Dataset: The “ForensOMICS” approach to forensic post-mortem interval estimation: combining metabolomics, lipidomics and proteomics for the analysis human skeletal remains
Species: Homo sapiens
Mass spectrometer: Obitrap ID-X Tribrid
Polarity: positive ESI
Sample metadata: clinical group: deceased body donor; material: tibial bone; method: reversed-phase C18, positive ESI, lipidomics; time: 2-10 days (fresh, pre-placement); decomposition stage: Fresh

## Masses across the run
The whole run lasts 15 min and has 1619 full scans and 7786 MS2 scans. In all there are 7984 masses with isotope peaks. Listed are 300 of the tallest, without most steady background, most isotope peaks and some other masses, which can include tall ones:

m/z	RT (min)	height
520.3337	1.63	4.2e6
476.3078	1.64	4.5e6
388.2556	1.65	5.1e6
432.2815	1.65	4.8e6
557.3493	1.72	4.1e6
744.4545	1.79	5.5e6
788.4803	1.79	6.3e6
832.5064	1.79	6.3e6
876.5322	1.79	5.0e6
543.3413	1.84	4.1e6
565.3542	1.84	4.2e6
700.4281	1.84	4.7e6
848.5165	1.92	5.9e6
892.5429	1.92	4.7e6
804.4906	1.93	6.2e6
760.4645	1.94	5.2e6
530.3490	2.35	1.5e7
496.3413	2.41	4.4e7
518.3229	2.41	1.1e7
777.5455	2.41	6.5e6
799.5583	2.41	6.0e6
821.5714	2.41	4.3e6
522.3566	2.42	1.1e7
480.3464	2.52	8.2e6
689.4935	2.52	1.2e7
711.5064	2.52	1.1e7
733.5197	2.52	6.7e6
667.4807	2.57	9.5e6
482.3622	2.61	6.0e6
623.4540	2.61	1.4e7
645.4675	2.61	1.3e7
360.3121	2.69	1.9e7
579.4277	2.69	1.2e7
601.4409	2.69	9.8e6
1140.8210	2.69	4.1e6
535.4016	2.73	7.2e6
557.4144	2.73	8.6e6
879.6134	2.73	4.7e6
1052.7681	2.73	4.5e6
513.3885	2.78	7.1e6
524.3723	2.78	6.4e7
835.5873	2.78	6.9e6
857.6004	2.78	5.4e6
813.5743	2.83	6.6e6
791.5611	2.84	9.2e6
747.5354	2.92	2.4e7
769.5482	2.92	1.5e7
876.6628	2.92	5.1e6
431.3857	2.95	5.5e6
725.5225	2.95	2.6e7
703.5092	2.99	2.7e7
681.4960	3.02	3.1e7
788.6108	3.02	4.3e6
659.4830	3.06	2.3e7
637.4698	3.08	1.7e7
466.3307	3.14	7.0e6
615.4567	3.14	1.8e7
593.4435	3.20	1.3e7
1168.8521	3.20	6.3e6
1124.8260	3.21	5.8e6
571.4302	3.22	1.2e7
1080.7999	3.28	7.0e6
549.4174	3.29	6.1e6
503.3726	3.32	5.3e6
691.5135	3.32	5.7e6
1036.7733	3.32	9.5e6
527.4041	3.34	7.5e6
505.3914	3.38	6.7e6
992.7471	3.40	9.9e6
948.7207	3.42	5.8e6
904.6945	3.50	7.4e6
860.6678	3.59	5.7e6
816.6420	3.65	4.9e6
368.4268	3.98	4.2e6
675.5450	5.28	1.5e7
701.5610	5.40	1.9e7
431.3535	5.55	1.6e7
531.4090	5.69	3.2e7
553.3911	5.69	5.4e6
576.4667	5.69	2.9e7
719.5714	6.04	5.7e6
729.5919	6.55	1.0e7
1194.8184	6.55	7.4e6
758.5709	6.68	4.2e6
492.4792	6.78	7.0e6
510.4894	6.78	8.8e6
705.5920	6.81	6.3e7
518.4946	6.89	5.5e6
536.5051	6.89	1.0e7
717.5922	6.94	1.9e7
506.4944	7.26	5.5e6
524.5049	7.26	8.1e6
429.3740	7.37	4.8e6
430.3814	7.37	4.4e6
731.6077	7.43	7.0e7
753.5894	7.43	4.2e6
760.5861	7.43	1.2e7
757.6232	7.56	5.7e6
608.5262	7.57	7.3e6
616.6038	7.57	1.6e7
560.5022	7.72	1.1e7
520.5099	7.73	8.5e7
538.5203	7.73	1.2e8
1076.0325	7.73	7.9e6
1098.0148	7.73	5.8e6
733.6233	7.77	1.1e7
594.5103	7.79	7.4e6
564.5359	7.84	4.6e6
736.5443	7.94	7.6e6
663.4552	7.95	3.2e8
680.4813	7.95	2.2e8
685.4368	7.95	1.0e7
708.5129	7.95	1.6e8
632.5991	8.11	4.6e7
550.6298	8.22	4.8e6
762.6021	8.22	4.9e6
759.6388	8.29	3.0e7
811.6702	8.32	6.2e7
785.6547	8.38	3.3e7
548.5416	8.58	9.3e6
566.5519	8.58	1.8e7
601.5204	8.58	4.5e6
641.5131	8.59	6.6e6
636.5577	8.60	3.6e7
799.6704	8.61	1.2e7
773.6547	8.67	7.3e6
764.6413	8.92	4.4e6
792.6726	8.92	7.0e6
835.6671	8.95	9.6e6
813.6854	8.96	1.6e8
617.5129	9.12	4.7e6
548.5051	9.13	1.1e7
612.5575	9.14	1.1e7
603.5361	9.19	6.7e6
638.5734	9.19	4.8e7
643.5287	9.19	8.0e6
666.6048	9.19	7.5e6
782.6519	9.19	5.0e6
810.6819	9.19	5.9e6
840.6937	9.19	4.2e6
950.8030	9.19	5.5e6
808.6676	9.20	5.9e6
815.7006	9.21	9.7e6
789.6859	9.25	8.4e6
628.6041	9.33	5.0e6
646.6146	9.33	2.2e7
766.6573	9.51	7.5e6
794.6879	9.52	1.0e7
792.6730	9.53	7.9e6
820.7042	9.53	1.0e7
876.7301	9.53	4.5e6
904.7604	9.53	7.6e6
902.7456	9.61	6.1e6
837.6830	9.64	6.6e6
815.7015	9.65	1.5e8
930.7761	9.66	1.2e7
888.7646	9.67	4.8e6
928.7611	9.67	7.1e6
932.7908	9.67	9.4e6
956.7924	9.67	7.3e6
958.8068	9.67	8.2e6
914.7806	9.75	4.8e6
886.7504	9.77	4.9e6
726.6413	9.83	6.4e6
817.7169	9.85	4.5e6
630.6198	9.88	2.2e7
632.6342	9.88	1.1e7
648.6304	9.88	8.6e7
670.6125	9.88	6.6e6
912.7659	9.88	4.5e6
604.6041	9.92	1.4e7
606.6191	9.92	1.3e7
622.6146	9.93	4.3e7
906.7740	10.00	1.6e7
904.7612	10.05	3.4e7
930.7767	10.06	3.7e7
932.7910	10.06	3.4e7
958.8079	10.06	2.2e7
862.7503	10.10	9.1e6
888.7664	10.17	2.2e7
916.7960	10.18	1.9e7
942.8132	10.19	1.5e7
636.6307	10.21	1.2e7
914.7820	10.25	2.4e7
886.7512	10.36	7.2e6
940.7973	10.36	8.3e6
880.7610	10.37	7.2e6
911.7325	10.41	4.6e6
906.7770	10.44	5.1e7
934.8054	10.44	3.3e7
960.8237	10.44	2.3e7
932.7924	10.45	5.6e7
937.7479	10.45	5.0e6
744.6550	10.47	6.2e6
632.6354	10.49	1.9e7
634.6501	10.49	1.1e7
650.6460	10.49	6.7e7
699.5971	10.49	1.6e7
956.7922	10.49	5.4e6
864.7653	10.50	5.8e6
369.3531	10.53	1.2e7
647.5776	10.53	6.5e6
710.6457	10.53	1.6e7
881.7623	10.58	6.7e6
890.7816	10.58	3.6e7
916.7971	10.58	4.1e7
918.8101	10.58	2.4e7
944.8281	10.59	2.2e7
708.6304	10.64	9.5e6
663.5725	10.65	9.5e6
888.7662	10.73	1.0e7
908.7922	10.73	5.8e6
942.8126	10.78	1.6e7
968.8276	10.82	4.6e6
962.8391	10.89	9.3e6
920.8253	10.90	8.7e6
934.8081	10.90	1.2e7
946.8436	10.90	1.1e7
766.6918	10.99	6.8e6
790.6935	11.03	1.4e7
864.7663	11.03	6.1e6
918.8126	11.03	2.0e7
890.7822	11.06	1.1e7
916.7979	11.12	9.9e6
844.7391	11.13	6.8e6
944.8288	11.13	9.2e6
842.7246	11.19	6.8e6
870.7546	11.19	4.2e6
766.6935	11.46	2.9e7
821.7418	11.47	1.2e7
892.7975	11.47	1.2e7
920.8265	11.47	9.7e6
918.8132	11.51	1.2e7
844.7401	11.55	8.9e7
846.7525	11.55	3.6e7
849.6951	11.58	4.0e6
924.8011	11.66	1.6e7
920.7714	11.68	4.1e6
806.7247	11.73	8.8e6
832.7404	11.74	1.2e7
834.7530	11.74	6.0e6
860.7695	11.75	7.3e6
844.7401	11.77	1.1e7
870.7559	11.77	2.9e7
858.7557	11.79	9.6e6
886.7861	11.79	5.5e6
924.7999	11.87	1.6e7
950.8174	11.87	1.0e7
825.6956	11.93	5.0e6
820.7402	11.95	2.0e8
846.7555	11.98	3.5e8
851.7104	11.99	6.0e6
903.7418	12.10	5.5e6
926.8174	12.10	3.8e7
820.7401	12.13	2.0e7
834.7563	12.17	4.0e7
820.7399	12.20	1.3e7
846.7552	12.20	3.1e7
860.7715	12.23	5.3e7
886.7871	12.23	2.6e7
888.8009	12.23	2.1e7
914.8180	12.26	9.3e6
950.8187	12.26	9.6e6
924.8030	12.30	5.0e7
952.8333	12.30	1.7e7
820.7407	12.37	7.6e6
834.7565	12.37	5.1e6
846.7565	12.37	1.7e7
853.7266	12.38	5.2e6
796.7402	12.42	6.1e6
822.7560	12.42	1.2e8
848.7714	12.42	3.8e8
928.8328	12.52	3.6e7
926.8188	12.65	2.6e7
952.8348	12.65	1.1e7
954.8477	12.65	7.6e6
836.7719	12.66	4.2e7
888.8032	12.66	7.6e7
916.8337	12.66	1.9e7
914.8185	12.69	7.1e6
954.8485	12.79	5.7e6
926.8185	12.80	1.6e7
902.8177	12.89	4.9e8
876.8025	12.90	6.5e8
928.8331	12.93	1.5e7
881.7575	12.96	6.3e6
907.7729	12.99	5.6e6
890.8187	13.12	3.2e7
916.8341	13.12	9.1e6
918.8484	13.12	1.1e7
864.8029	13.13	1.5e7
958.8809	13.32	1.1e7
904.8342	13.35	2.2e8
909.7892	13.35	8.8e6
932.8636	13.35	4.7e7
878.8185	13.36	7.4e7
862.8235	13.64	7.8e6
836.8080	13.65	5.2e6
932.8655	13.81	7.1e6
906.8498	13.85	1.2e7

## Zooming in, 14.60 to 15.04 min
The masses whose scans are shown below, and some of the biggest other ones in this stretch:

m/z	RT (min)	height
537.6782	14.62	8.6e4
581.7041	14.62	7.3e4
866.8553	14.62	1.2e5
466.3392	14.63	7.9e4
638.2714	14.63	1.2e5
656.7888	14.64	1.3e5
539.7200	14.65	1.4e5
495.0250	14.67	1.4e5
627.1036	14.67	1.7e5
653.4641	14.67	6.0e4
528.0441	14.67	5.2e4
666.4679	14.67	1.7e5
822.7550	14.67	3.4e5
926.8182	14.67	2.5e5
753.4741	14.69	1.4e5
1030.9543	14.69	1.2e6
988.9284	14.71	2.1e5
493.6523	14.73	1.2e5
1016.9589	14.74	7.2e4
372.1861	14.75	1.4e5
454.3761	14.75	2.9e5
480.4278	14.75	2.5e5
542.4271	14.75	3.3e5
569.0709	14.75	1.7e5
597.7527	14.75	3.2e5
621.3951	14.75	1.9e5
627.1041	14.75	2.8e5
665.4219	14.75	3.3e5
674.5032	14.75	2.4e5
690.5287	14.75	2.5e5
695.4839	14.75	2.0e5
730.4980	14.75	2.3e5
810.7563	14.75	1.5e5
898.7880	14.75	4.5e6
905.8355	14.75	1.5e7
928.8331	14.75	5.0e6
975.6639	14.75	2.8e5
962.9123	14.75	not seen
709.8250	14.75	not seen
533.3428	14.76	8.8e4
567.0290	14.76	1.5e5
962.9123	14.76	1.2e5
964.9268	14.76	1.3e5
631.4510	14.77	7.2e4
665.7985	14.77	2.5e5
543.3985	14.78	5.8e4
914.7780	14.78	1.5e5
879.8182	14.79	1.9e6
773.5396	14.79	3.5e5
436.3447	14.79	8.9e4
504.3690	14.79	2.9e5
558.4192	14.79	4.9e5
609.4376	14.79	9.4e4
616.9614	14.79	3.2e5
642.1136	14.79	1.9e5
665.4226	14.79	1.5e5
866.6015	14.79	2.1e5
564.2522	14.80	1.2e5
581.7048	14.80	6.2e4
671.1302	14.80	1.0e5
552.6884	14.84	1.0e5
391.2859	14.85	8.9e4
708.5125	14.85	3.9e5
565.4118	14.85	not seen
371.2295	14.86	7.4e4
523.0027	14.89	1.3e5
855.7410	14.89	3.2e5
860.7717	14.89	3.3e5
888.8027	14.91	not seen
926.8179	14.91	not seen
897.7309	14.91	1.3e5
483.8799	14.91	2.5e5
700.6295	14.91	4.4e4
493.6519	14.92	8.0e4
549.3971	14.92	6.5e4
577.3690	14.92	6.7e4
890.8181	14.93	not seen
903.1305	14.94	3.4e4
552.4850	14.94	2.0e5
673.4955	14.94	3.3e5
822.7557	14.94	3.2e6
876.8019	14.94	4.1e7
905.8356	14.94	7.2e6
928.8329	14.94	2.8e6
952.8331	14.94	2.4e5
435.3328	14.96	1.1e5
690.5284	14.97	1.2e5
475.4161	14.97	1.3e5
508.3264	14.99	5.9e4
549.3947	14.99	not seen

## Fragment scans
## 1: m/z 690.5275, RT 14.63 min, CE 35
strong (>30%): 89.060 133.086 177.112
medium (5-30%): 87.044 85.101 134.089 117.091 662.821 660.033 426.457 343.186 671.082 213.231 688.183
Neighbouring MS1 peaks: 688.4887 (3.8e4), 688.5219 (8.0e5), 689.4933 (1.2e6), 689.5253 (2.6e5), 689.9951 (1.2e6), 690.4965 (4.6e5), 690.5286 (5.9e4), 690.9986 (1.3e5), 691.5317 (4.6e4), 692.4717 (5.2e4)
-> Fragments with one fitting formula: 117.091 C6H13O2+, 89.060 C4H9O2+, 87.044 C4H7O2+, 85.101 C6H13+. Often a marker: 89.060 (polyethylene glycol unit); isomers are possible. The spectrum may be mixed.

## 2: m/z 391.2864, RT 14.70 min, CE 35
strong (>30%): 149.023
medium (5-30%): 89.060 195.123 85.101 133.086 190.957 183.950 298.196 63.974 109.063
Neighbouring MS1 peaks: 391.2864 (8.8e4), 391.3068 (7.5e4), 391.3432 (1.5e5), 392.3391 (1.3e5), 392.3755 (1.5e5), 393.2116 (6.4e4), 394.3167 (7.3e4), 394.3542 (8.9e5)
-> Likely formula C24H38O4 ([M+H]+, ion C24H39O4+). (p = 0.71) The spectrum may be mixed.
Annotated peaks:
  85.101: C6H13+
  149.023: C8H5O3+

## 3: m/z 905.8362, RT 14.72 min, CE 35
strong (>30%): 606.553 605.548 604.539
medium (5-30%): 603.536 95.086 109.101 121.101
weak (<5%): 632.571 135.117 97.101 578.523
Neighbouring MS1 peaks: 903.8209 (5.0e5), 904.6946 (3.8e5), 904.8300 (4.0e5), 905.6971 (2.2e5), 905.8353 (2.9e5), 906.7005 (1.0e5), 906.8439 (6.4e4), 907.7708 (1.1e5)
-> The ion is C57H110NO6+. What was isolated is the M+1 isotope of that ion.

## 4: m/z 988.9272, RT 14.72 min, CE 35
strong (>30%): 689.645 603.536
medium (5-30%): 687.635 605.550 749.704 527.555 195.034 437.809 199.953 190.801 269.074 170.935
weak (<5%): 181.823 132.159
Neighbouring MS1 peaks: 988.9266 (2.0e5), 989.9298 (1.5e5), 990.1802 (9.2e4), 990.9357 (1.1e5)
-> triacylglycerol; TG 60:2; C63H118O6; [M+NH4]+.
Annotated peaks:
  603.536: C39H71O4+
  605.550: C39H73O4+
  689.645: C45H85O4+
  749.704: C48H93O5+

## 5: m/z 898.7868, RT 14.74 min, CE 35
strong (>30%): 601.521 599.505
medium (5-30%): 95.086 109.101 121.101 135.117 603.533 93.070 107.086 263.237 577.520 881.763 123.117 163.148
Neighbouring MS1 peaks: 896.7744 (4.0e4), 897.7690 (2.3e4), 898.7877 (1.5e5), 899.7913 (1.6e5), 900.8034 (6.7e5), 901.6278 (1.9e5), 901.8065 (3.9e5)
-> The ion is C55H105NNaO6+. This ion alone may not settle the call. (p = 0.97).
Annotated peaks:
  93.070: C7H9+
  95.086: C7H11+
  107.086: C8H11+
  109.101: C8H13+
  121.101: C9H13+
  123.117: C9H15+
  135.117: C10H15+
  163.148: C12H19+
  263.237: C18H31O+
  577.520: C37H69O4+
  601.521: C39H69O4+

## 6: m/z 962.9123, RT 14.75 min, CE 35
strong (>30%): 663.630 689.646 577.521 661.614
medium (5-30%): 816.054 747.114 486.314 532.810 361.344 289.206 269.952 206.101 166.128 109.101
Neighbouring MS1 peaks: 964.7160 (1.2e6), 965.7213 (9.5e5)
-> Lipid: TG 58:1 (C61H116O6, [M+NH4]+). Only the total of carbons and double bonds is known.
Annotated peaks:
  109.101: C8H13+
  577.521: C37H69O4+
  661.614: C43H81O4+
  663.630: C43H83O4+
  689.646: C45H85O4+

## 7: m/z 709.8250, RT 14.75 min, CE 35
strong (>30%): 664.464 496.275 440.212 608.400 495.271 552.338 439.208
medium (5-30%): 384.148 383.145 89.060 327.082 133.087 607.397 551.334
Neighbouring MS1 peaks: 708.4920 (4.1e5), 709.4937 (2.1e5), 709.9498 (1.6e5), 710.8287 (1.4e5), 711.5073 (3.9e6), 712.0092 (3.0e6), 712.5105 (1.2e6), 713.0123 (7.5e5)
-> Fragments with one fitting formula: 89.060 C4H9O2+. Often a marker: 89.060 (polyethylene glycol unit); isomers are possible.

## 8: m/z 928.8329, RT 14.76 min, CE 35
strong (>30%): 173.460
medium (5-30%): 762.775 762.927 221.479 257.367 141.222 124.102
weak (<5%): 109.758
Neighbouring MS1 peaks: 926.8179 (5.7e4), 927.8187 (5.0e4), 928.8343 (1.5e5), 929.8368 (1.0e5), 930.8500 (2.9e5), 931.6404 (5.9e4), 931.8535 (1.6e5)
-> Tentative composition C59H110NO6+. Much of the strong signal is not assigned to this ion.

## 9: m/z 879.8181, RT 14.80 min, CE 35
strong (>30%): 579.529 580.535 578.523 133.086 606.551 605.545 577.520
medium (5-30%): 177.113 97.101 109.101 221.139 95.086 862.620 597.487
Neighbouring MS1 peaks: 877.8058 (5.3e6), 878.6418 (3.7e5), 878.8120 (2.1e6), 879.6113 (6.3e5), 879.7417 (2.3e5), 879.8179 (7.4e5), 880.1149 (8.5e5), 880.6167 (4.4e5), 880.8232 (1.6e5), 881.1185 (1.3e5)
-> The ion is C55H108NO6+. What was isolated is the M+1 isotope of that ion. The spectrum may be mixed.

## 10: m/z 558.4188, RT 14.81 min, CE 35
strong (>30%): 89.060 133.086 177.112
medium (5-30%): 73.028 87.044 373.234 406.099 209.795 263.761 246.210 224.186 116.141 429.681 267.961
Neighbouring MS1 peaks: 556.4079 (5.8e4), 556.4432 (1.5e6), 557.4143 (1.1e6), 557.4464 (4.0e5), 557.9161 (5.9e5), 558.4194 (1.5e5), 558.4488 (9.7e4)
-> Fragments with one fitting formula: 89.060 C4H9O2+, 87.044 C4H7O2+, 73.028 C3H5O2+. Often a marker: 89.060 (polyethylene glycol unit); isomers are possible. The spectrum may be mixed.

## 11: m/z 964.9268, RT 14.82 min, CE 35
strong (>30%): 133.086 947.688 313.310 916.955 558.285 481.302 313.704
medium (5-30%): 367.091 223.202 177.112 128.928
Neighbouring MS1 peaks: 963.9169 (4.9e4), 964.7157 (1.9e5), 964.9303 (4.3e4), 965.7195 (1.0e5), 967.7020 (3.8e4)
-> Tentative composition C61H122NO6+. The spectrum may be mixed.

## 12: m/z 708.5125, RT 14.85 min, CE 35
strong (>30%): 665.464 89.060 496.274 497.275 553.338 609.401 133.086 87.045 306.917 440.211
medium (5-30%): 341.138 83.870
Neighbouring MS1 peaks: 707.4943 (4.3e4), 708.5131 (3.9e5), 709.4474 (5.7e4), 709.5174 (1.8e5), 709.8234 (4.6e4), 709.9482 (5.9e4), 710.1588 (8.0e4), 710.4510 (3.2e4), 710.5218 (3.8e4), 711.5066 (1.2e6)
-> Fragments with one fitting formula: 89.060 C4H9O2+, 87.045 C4H7O2+. Often a marker: 89.060 (polyethylene glycol unit); isomers are possible.

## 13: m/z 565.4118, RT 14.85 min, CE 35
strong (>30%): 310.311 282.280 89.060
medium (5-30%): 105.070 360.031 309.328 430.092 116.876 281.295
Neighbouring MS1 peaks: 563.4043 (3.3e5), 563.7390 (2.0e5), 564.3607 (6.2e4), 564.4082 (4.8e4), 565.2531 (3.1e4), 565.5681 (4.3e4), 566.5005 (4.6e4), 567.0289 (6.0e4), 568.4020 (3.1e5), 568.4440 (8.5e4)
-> Ranked ion formulas (unconfirmed): C34H53N4O3+, score 0.11. Fragments with one fitting formula: 105.070 C8H9+, 89.060 C4H9O2+. Often a marker: 89.060 (polyethylene glycol unit); isomers are possible.

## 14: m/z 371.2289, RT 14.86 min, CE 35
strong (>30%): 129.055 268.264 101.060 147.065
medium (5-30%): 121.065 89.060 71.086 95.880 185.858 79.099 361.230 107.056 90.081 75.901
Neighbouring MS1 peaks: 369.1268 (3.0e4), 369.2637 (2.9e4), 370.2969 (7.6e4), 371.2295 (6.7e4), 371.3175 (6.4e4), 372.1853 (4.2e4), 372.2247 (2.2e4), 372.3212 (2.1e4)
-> Tentative composition C17H31N4O5+. The call may need more than this one scan. (p = 0.53).
Annotated peaks:
  71.086: C5H11+
  101.060: C5H9O2+
  121.065: C8H9O+
  129.055: C6H9O3+
  147.065: C6H11O4+

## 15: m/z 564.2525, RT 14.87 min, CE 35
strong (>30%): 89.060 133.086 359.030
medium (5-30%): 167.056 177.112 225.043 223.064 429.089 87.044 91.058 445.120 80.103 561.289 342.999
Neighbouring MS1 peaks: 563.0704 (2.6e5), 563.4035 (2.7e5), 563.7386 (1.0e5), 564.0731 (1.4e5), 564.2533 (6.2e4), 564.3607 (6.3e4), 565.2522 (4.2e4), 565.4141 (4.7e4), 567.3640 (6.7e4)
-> Fragments with one fitting formula: 89.060 C4H9O2+, 87.044 C4H7O2+. Often a marker: 89.060 (polyethylene glycol unit); isomers are possible. The spectrum may be mixed.

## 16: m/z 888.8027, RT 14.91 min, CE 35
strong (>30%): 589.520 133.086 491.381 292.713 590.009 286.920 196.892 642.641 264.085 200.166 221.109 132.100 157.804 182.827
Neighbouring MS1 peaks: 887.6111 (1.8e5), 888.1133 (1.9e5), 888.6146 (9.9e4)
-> The ion is C56H106NO6+. Much of the strong signal is not assigned to this ion.

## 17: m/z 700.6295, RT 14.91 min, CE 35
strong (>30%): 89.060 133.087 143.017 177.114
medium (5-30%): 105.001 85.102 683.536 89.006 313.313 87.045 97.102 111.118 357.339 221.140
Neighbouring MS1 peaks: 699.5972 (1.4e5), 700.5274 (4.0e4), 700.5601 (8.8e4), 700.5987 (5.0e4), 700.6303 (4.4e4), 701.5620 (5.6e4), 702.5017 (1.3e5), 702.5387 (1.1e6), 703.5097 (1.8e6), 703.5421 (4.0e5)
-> Fragments with one fitting formula: 89.060 C4H9O2+, 87.045 C4H7O2+. Often a marker: 89.060 (polyethylene glycol unit); isomers are possible. The spectrum may be mixed.

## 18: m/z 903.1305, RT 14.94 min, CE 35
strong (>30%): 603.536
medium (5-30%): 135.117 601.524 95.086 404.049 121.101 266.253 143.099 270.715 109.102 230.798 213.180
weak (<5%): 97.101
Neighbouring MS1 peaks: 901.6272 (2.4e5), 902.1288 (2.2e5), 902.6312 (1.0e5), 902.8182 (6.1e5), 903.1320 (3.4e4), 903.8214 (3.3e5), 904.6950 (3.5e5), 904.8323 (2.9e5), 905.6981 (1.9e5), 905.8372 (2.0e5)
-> Fragments with one fitting formula: 135.117 C10H15+, 121.101 C9H13+, 109.102 C8H13+, 95.086 C7H11+. The spectrum may be mixed.

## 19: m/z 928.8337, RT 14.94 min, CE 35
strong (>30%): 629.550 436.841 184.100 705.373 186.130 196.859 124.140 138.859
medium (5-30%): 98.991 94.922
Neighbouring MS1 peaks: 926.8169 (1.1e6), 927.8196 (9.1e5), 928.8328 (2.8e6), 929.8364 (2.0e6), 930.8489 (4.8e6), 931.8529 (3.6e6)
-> Likely formula C59H106O6 ([M+NH4]+, ion C59H110NO6+). Much of the strong signal is not assigned to this ion.

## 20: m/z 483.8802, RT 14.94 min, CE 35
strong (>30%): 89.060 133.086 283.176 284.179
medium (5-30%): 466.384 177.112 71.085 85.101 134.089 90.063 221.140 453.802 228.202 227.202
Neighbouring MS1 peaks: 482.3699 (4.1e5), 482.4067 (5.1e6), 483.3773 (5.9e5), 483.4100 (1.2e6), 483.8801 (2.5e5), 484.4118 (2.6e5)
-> Fragments with one fitting formula: 89.060 C4H9O2+, 85.101 C6H13+, 71.085 C5H11+. Often a marker: 89.060 (polyethylene glycol unit); isomers are possible. The spectrum may be mixed.

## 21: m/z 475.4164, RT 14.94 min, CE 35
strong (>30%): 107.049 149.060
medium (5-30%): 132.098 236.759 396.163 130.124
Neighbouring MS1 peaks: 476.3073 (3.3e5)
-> [M+H]+ of C31H54O3; a weak lead is octadecyl 3-(3-tert-butyl-4-hydroxyphenyl)propanoate, CCCCCCCCCCCCCCCCCCOC(=O)CCc1ccc(O)c(C(C)(C)C)c1 or something close to it. (p = 0.57). Likely class: Fatty Acyls. A better scan would help confirm this.
Annotated peaks:
  107.049: C7H7O+
  149.060: C9H9O2+

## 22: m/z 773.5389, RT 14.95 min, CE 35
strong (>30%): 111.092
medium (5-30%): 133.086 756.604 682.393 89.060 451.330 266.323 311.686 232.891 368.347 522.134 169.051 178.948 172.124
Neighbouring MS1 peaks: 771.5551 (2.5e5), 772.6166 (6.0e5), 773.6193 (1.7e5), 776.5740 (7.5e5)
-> Fragments with one fitting formula: 169.051 C9H5N4+, 111.092 C6H11N2+, 89.060 C4H9O2+.

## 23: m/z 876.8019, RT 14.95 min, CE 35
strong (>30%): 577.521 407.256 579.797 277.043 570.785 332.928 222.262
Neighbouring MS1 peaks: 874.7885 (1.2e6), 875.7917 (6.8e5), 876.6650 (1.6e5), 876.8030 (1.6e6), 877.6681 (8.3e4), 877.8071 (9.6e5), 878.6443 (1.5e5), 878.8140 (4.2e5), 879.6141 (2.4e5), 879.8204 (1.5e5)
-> Tentative composition C55H106NO6+.

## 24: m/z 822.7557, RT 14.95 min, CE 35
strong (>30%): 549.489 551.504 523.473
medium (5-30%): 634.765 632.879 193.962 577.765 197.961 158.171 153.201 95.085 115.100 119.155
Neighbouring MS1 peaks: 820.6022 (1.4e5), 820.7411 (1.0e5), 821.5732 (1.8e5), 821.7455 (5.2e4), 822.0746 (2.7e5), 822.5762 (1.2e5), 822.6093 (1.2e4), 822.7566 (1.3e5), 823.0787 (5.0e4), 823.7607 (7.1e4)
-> Likely formula C51H96O6 ([M+NH4]+, ion C51H100NO6+). (p = 1.00). Likely class: Glycerolipids.
Annotated peaks:
  95.085: C7H11+
  523.473: C33H63O4+
  549.489: C35H65O4+
  551.504: C35H67O4+

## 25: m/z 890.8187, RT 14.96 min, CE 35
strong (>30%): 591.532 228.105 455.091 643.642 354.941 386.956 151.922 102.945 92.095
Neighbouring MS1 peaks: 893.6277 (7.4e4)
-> The ion is C56H108NO6+. Much of the strong signal is not assigned to this ion.

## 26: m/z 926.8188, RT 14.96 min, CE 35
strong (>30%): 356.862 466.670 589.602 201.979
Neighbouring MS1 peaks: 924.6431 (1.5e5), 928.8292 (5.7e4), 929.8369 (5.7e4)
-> Tentative composition C59H108NO6+. Much of the strong signal is not assigned to this ion.

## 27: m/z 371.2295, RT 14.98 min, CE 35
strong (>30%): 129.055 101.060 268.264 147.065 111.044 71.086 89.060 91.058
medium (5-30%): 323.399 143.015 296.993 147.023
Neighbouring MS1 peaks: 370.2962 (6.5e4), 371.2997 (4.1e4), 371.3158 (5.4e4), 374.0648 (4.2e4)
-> Fragments with one fitting formula: 147.065 C6H11O4+, 129.055 C6H9O3+, 111.044 C6H7O2+, 101.060 C5H9O2+, 89.060 C4H9O2+, 71.086 C5H11+. Often a marker: 89.060 (polyethylene glycol unit); isomers are possible.

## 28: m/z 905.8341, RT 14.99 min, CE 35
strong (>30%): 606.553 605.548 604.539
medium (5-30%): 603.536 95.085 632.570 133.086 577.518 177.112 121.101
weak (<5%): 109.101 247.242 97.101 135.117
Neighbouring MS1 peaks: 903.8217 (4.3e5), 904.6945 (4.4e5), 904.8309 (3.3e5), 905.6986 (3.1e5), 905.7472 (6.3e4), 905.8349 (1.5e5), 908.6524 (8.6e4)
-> Tentative composition C57H110NO6+. What was isolated is the M+1 isotope of that ion. The spectrum may be mixed.

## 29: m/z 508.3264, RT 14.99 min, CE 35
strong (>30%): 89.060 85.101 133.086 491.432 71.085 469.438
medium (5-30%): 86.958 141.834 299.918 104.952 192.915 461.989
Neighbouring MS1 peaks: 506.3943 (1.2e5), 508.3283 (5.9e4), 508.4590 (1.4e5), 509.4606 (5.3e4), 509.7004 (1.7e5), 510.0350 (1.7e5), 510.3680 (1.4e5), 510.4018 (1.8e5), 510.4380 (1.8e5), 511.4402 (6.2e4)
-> Tentative composition C26H47NNaO7+. A better scan would help confirm this. (p = 0.82) The spectrum may be mixed.
Annotated peaks:
  71.085: C5H11+
  85.101: C6H13+

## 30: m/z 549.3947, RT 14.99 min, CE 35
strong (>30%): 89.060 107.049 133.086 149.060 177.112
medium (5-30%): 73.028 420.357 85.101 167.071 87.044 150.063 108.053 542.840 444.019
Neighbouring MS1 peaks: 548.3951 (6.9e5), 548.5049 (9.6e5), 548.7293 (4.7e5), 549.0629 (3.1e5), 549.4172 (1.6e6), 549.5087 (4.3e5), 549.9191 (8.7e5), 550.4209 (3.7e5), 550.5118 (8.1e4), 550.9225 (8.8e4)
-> Fragments with one fitting formula: 167.071 C9H11O3+, 107.049 C7H7O+, 89.060 C4H9O2+, 87.044 C4H7O2+, 85.101 C6H13+, 73.028 C3H5O2+. Often a marker: 89.060 (polyethylene glycol unit); isomers are possible.

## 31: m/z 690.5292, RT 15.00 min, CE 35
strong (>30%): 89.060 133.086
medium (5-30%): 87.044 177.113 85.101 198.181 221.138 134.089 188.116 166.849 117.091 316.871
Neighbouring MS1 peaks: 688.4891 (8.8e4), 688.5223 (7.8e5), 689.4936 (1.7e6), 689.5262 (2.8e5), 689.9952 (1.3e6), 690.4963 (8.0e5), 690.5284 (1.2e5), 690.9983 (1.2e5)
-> Fragments with one fitting formula: 117.091 C6H13O2+, 89.060 C4H9O2+, 87.044 C4H7O2+, 85.101 C6H13+. Often a marker: 89.060 (polyethylene glycol unit); isomers are possible. The spectrum may be mixed.

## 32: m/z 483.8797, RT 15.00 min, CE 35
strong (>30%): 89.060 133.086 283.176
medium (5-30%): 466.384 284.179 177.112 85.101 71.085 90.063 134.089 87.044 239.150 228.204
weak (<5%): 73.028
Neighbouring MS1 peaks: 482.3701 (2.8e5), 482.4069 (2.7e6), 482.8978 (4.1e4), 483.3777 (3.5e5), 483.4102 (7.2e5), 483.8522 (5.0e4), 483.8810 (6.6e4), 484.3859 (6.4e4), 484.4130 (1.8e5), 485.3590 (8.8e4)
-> Fragments with one fitting formula: 89.060 C4H9O2+, 87.044 C4H7O2+, 85.101 C6H13+, 71.085 C5H11+. Often a marker: 89.060 (polyethylene glycol unit); isomers are possible. The spectrum may be mixed.

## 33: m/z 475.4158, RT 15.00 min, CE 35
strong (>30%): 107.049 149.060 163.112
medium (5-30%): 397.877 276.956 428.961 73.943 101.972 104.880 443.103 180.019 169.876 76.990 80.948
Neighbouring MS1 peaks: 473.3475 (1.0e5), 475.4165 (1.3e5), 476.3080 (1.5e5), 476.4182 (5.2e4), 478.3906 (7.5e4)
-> Tentative composition C31H55O3+.

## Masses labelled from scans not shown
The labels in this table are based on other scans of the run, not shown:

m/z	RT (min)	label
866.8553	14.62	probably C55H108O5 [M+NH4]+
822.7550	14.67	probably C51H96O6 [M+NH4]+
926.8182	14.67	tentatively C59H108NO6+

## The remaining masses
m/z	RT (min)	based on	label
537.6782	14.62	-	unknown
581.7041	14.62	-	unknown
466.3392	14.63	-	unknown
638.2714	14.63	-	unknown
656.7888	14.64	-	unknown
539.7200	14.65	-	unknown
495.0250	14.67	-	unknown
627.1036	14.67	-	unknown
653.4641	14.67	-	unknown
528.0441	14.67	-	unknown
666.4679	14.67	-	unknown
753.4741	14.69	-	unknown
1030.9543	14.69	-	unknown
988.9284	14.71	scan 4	TG 60:2, C63H118O6 [M+NH4]+
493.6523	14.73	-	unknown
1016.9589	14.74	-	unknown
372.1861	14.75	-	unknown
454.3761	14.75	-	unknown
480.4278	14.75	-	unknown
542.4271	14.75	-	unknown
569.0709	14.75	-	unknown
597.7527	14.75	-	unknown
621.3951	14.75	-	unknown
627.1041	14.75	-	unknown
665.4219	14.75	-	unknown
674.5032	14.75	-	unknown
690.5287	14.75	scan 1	unknown
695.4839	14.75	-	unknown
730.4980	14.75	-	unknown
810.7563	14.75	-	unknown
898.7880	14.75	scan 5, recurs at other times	probably C55H105NNaO6+ (perhaps background, or a peak's tail)
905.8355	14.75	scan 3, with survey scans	probably an isotope peak of 902.8179
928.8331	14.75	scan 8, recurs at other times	tentatively C59H110NO6+ (the spectrum may be mixed) (perhaps background, or a peak's tail)
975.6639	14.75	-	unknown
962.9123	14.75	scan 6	TG 58:1, C61H116O6 [M+NH4]+ (not in the survey scan, so doubtful)
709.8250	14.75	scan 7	unknown
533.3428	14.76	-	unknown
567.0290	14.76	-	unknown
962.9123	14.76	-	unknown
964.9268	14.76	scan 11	tentatively C61H122NO6+ (the spectrum may be mixed)
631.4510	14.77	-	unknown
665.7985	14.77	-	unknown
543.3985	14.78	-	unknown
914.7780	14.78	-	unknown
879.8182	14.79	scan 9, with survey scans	probably an isotope peak of 876.8022
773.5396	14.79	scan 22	unknown
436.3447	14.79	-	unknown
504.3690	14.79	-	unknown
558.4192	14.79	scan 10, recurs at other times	unknown (perhaps background, or a peak's tail)
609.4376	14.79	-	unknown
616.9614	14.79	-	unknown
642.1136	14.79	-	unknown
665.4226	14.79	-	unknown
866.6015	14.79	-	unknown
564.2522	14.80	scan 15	unknown
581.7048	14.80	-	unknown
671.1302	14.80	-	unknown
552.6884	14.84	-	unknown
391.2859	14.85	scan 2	probably C24H38O4 [M+H]+ (the spectrum may be mixed)
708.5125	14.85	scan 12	unknown
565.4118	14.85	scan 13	unknown
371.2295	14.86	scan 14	tentatively C17H31N4O5+
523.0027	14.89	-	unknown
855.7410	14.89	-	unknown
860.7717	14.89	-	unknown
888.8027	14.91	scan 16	probably C56H106NO6+ (the spectrum may be mixed) (not in the survey scan, so doubtful)
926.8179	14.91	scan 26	tentatively C59H108NO6+ (the spectrum may be mixed) (not in the survey scan, so doubtful)
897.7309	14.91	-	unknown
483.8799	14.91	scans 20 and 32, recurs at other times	unknown (perhaps background, or a peak's tail)
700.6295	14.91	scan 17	unknown
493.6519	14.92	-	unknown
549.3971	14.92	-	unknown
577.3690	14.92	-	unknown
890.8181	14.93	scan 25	probably C56H108NO6+ (the spectrum may be mixed) (not in the survey scan, so doubtful)
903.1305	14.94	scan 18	unknown
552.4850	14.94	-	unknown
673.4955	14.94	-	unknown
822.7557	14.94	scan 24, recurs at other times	probably C51H96O6 [M+NH4]+ (perhaps background, or a peak's tail)
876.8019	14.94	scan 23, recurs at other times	tentatively C55H106NO6+ (perhaps background, or a peak's tail)
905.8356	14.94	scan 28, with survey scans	probably an isotope peak of 904.8302
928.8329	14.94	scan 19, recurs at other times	probably C59H106O6 [M+NH4]+ (the spectrum may be mixed) (perhaps background, or a peak's tail)
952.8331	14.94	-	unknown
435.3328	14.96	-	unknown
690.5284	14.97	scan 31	unknown
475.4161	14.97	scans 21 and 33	tentatively octadecyl 3-(3-tert-butyl-4-hydroxyphenyl)propanoate or an isomer, C31H54O3 [M+H]+, usually a lab contaminant
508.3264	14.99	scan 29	tentatively C26H47NNaO7+ (the spectrum may be mixed)
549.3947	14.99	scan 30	unknown